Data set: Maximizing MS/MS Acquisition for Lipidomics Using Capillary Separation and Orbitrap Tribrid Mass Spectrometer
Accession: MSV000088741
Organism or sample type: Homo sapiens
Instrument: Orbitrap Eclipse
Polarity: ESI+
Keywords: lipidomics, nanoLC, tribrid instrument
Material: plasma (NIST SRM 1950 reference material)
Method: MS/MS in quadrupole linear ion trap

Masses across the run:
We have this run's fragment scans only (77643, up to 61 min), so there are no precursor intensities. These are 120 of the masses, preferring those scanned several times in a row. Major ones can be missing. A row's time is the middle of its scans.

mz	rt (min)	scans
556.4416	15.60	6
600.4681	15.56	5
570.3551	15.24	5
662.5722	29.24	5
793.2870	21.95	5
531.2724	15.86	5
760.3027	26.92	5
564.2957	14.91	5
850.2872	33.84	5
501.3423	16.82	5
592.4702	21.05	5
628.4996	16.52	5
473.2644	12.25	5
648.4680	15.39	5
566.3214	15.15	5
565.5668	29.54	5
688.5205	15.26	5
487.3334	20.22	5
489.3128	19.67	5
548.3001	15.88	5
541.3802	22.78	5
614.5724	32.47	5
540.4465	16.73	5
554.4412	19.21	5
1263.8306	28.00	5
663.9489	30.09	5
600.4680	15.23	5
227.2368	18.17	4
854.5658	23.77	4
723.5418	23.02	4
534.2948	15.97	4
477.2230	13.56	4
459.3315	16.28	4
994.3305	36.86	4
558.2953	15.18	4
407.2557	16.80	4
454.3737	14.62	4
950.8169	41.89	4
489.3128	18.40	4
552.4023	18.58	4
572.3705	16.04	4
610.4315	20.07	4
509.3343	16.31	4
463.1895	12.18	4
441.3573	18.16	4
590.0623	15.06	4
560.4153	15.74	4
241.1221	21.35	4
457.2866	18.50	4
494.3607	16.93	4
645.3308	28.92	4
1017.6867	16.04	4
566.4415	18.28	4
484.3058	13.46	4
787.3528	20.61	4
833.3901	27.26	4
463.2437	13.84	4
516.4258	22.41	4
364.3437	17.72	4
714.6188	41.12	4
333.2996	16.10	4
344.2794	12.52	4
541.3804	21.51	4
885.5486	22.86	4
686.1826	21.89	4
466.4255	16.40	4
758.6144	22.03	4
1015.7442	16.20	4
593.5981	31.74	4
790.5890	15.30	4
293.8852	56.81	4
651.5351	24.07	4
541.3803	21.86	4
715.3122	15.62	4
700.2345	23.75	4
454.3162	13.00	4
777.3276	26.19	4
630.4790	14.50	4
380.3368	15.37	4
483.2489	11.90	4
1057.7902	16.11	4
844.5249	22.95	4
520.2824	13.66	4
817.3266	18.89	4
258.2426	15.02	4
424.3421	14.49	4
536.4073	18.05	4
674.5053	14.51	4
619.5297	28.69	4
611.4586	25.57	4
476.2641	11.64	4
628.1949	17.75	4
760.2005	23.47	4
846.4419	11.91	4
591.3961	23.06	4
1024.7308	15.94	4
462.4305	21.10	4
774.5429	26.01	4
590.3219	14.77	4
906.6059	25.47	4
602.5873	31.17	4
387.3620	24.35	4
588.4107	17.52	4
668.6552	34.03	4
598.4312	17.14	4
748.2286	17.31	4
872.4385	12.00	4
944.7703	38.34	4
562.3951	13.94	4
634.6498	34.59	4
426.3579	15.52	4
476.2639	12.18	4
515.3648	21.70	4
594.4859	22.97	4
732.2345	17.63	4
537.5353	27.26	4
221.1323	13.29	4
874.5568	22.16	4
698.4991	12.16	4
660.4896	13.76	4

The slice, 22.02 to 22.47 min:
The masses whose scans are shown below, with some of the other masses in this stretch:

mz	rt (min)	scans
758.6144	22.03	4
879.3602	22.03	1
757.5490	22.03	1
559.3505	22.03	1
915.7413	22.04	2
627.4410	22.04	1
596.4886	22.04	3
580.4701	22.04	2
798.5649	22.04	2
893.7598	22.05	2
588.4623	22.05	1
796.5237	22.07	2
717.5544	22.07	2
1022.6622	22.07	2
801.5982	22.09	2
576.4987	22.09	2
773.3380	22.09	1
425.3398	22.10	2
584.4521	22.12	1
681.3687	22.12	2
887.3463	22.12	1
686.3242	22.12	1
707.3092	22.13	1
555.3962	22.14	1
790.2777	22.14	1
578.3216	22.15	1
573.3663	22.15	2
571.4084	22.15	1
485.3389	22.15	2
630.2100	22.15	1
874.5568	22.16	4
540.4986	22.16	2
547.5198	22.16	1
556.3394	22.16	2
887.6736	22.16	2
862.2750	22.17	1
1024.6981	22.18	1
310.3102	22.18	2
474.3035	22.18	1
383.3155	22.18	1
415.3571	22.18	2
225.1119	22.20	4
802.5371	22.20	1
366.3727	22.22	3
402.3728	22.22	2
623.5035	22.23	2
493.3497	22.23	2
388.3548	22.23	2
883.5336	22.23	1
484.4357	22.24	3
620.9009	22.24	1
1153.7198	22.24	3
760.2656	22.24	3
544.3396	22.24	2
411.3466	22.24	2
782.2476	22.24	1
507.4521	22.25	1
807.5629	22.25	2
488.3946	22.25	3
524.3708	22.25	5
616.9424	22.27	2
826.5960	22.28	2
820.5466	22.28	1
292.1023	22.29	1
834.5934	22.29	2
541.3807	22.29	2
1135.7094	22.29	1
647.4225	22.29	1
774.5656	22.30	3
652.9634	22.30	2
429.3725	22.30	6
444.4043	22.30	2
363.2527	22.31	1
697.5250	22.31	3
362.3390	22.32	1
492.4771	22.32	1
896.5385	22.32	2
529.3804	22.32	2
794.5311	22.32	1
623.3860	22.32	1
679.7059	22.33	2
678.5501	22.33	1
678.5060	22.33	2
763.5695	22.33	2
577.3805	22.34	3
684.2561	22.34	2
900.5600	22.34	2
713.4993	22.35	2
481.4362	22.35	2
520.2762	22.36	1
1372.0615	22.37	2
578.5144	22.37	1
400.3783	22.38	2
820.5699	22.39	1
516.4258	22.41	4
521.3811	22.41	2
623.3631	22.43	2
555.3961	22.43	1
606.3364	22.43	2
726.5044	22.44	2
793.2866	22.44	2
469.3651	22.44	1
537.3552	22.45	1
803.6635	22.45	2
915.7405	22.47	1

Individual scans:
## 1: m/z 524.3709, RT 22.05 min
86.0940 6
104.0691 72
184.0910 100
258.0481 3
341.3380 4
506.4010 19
The ion is C26H55NO7P+. This scan alone may not settle the call. Some main peaks are unassigned, so the spectrum may be mixed.

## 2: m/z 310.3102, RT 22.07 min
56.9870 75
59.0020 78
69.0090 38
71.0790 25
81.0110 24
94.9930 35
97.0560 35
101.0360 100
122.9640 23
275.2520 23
Ion formula probably C20H40NO+. Some main peaks are unassigned, so the spectrum may be mixed.

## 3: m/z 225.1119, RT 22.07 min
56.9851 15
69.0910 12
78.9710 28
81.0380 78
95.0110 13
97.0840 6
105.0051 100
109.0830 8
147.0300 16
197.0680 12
The ion is C12H17O4+. This scan alone may not settle the call.

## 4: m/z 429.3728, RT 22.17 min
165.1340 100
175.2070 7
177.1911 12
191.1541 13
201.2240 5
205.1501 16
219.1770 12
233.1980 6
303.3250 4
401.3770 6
Ion formula probably C29H49O2+. This scan alone may not settle the call. Some main peaks are unassigned, so the spectrum may be mixed.

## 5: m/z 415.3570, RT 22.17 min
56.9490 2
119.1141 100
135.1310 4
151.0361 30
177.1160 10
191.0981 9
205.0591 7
The ion is C28H47O2+. This scan alone may not settle the call. Some main peaks are unassigned, so the spectrum may be mixed.

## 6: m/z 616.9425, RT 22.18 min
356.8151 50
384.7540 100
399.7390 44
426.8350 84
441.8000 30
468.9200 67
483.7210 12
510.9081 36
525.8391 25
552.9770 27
Reads as inorganic or metal-containing ion.

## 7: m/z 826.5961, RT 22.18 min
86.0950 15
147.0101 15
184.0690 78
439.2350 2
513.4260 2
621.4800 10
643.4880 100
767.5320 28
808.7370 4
Ion formula probably C46H85NO9P+. This scan alone may not settle the call.

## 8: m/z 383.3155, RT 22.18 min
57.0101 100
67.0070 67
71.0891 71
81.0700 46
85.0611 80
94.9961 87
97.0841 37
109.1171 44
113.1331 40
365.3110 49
Ion formula probably C23H43O4+.

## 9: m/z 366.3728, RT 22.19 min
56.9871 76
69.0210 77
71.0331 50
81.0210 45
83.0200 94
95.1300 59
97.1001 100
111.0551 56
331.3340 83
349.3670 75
Ion formula probably C24H48NO+. Some main peaks are unassigned, so the spectrum may be mixed.

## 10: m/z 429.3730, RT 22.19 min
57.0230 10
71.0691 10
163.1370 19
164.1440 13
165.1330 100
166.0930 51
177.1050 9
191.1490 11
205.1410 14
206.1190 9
Ion formula probably C29H49O2+. This scan alone may not settle the call. Some main peaks are unassigned, so the spectrum may be mixed.

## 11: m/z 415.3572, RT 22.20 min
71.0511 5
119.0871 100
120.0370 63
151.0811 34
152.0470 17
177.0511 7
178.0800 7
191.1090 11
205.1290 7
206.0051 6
The ion is C28H47O2+. This scan alone may not settle the call. Some main peaks are unassigned, so the spectrum may be mixed.

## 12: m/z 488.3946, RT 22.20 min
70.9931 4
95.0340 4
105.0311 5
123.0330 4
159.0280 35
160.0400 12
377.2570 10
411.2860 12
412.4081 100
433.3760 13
Ion formula probably C27H54NO6+. Some main peaks are unassigned, so the spectrum may be mixed.

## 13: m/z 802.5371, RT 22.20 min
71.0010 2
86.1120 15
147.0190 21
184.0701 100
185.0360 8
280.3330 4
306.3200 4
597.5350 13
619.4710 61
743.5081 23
Ion formula probably C46H77NO8P+.

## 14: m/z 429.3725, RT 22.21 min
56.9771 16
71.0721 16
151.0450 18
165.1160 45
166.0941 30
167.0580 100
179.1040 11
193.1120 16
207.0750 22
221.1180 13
Ion formula probably C29H49O2+. This scan alone may not settle the call. Some main peaks are unassigned, so the spectrum may be mixed.

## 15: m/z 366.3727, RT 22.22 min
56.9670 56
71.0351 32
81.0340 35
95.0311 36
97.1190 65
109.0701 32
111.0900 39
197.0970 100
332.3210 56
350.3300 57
The ion is C24H48NO+. This scan alone may not settle the call. Some main peaks are unassigned, so the spectrum may be mixed.

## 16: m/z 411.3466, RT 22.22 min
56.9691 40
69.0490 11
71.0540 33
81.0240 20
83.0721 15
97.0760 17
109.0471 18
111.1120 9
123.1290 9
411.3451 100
The ion is C25H47O4+. This scan alone may not settle the call. Some main peaks are unassigned, so the spectrum may be mixed.

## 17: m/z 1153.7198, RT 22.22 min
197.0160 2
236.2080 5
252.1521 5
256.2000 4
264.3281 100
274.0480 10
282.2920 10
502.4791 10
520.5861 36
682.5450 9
The ion is C57H105N2O21+. This scan alone may not settle the call. Some main peaks are unassigned, so the spectrum may be mixed.

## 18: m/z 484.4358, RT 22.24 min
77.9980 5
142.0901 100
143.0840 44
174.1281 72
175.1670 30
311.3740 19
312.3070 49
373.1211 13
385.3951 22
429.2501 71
Ion formula probably C29H58NO4+. Some main peaks are unassigned, so the spectrum may be mixed.

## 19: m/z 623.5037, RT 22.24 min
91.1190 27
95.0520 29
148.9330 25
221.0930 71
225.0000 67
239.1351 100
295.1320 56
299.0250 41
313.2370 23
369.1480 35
The ion is C41H67O4+. This scan alone may not settle the call. Some main peaks are unassigned, so the spectrum may be mixed.

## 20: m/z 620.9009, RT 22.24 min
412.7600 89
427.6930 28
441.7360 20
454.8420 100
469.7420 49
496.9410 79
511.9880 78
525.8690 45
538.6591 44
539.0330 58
Reads as inorganic or metal-containing ion.

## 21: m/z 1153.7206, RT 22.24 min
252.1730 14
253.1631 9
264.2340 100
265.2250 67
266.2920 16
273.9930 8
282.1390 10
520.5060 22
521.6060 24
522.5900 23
Ion formula probably C57H105N2O21+.

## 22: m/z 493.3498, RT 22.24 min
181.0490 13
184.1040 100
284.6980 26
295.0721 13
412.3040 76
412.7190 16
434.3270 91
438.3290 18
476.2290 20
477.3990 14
Ion formula probably C27H50NaO6+. This ion alone may not settle the call. Some main peaks are unassigned, so the spectrum may be mixed.

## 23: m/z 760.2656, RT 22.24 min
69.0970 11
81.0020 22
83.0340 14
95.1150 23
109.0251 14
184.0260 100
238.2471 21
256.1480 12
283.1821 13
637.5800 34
Ion formula probably C33H46NO19+. This scan alone may not settle the call. Some main peaks are unassigned, so the spectrum may be mixed.

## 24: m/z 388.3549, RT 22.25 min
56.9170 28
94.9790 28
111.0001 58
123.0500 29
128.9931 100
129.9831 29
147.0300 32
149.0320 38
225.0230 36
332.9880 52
The ion is C24H47NNaO+. This ion alone may not settle the call. Some main peaks are unassigned, so the spectrum may be mixed.

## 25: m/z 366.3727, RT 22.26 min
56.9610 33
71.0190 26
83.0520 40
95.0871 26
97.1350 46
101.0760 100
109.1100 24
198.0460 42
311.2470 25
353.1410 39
The ion is C24H48NO+. This scan alone may not settle the call. Some main peaks are unassigned, so the spectrum may be mixed.

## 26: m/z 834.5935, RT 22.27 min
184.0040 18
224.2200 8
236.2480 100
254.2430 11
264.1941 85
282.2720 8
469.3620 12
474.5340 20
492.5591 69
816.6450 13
Ion formula probably C44H84NO13+. This scan alone may not settle the call.

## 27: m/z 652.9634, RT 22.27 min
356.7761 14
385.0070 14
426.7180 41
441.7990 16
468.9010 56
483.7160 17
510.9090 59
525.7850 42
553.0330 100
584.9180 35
Reads as inorganic or metal-containing ion.

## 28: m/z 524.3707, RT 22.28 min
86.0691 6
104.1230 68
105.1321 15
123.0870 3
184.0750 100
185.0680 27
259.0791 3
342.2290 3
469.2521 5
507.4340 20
The ion is C26H55NO7P+. Class: Glycerophospholipids.
Peaks:
  185.0680 C8H11NO4+•
  184.0750 C12H10NO+

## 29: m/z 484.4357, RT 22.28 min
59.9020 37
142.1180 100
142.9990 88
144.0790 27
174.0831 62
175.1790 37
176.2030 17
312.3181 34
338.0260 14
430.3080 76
Ion formula probably C29H58NO4+. This scan alone may not settle the call. Some main peaks are unassigned, so the spectrum may be mixed.

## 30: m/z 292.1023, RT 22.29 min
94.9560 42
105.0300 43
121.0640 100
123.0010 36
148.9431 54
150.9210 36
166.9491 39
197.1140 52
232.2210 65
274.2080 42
Not annotated.

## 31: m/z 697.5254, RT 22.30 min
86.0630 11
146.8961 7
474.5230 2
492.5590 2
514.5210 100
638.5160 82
Reads as inorganic or metal-containing ion.

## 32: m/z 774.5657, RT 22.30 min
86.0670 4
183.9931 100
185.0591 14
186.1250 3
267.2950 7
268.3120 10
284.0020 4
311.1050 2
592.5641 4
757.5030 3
Ion formula probably C42H81NO9P+. This scan alone may not settle the call.

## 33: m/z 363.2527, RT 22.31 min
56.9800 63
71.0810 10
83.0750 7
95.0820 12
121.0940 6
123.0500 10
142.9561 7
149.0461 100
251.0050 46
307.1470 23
Ion formula probably C22H35O4+. Some main peaks are unassigned, so the spectrum may be mixed.

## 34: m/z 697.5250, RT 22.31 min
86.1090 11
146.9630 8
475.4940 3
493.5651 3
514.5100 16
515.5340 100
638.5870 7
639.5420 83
Reads as inorganic or metal-containing ion.

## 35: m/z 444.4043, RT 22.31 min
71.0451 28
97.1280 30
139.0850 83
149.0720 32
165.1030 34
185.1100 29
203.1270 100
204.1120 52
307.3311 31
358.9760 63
Ion formula probably C26H54NO4+. Some main peaks are unassigned, so the spectrum may be mixed.

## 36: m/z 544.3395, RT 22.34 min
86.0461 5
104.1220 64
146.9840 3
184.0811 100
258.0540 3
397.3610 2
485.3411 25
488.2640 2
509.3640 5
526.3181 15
Ion formula probably C26H52NNaO7P+. This ion alone may not settle the call.

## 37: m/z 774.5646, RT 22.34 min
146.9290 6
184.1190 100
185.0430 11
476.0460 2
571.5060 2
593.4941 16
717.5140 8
Ion formula probably C42H81NO9P+. Some main peaks are unassigned, so the spectrum may be mixed.

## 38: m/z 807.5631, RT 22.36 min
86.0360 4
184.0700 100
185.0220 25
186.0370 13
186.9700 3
Ion formula probably C45H80N2O8P+.

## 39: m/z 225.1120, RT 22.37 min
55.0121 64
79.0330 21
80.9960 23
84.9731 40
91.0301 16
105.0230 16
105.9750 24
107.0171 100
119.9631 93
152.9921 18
The ion is C12H17O4+. This scan alone may not settle the call. Some main peaks are unassigned, so the spectrum may be mixed.

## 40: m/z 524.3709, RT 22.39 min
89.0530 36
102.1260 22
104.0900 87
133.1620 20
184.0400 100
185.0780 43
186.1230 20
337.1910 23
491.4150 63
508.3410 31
The ion is C26H55NO7P+. This scan alone may not settle the call. Some main peaks are unassigned, so the spectrum may be mixed.

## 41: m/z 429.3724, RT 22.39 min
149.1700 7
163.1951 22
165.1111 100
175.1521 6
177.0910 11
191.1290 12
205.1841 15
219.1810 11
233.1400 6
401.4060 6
Ion formula probably C29H49O2+. This scan alone may not settle the call. Some main peaks are unassigned, so the spectrum may be mixed.

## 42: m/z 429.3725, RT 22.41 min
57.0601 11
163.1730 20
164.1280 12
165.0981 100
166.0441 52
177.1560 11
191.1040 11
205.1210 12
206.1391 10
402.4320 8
Ion formula probably C29H49O2+. Some main peaks are unassigned, so the spectrum may be mixed.

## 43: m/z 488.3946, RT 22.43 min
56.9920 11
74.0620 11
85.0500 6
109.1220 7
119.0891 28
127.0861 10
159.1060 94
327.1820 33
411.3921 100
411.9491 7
The ion is C27H54NO6+. This scan alone may not settle the call. Some main peaks are unassigned, so the spectrum may be mixed.

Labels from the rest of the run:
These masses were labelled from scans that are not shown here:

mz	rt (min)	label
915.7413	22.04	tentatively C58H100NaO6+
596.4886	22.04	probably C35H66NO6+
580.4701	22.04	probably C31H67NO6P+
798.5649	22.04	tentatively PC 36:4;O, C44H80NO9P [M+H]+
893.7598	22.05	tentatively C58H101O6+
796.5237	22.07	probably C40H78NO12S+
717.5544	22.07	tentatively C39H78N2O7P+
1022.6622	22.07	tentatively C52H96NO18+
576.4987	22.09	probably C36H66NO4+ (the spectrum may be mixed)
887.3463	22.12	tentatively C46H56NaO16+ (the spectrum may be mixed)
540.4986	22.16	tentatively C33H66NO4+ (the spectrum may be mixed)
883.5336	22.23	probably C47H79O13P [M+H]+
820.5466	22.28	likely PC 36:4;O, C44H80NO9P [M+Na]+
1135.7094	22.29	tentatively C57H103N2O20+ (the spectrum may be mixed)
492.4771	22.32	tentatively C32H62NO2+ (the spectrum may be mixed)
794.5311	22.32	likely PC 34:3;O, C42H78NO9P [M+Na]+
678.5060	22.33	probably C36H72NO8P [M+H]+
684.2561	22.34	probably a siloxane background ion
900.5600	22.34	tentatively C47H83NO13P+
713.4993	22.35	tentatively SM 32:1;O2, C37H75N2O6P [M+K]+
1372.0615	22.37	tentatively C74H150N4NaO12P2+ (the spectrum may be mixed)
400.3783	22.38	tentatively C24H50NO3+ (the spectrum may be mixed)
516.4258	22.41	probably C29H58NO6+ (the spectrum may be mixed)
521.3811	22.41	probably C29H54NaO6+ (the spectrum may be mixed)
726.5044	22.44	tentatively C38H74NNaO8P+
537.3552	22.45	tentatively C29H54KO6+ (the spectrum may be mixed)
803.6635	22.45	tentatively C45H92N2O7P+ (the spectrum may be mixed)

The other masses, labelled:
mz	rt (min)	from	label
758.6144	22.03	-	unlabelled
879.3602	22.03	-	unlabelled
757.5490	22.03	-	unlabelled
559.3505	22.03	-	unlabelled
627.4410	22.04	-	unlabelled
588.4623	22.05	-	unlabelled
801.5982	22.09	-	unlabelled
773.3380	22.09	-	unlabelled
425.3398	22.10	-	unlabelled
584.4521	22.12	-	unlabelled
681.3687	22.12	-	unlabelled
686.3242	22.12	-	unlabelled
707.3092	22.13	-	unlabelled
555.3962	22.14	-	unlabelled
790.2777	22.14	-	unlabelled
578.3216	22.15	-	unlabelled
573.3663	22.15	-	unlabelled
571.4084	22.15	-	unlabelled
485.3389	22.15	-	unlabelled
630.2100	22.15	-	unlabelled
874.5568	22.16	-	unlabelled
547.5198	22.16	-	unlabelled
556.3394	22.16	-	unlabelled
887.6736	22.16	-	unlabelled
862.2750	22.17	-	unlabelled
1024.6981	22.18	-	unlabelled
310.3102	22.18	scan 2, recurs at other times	tentatively C20H40NO+ (the spectrum may be mixed) (perhaps background, or a peak's tail)
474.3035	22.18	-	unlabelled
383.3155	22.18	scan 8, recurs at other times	tentatively C23H43O4+ (perhaps background, or a peak's tail)
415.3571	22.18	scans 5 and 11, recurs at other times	probably C28H47O2+ (the spectrum may be mixed) (perhaps background, or a peak's tail)
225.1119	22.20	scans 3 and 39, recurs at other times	probably C12H17O4+ (perhaps background, or a peak's tail)
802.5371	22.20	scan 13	tentatively C46H77NO8P+
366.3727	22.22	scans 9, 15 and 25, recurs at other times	tentatively C24H48NO+ (the spectrum may be mixed) (perhaps background, or a peak's tail)
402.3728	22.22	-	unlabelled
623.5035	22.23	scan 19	probably C41H67O4+ (the spectrum may be mixed)
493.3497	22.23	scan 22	tentatively C27H50NaO6+ (the spectrum may be mixed)
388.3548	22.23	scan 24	probably C24H47NNaO+ (the spectrum may be mixed)
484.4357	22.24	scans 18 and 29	tentatively C29H58NO4+ (the spectrum may be mixed)
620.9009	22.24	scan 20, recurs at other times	probably an inorganic or metal-containing ion (perhaps background, or a peak's tail)
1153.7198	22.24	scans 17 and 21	probably C57H105N2O21+ (the spectrum may be mixed)
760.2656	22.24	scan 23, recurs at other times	tentatively C33H46NO19+ (the spectrum may be mixed) (perhaps background, or a peak's tail)
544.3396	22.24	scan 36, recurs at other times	tentatively C26H52NNaO7P+ (perhaps background, or a peak's tail)
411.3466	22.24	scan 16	probably C25H47O4+ (the spectrum may be mixed)
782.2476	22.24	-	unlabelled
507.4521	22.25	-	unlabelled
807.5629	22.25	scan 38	tentatively C45H80N2O8P+
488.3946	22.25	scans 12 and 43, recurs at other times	tentatively C27H54NO6+ (the spectrum may be mixed) (perhaps background, or a peak's tail)
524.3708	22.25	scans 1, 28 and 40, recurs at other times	probably C26H55NO7P+ (the spectrum may be mixed) (perhaps background, or a peak's tail)
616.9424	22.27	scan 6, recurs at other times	probably an inorganic or metal-containing ion (perhaps background, or a peak's tail)
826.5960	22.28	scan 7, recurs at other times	tentatively C46H85NO9P+ (perhaps background, or a peak's tail)
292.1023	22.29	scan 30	unlabelled
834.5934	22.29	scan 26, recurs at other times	tentatively C44H84NO13+ (perhaps background, or a peak's tail)
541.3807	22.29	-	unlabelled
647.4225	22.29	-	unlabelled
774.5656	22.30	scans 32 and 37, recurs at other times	tentatively C42H81NO9P+ (perhaps background, or a peak's tail)
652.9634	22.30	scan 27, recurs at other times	probably an inorganic or metal-containing ion (perhaps background, or a peak's tail)
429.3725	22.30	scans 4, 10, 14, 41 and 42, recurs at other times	tentatively C29H49O2+ (the spectrum may be mixed) (perhaps background, or a peak's tail)
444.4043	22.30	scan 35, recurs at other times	tentatively C26H54NO4+ (the spectrum may be mixed) (perhaps background, or a peak's tail)
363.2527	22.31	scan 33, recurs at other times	tentatively C22H35O4+ (the spectrum may be mixed) (perhaps background, or a peak's tail)
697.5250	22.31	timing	probably [M+Na]+ of the molecule that gives 713.4993 (tentatively SM 32:1;O2)
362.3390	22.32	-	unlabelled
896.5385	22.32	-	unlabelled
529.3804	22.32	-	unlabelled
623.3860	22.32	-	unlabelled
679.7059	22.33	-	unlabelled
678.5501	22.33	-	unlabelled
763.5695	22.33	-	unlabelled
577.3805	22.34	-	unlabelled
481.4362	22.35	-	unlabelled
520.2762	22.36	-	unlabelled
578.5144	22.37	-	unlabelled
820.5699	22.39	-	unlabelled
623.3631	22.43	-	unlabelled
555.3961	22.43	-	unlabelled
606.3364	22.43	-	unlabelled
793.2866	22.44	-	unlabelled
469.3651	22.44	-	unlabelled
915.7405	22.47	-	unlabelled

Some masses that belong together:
- At 22.35 min, 2 masses probably come from one molecule, tentatively SM 32:1;O2 (C37H75N2O6P): 713.4993 [M+K]+ and 697.5250 [M+Na]+.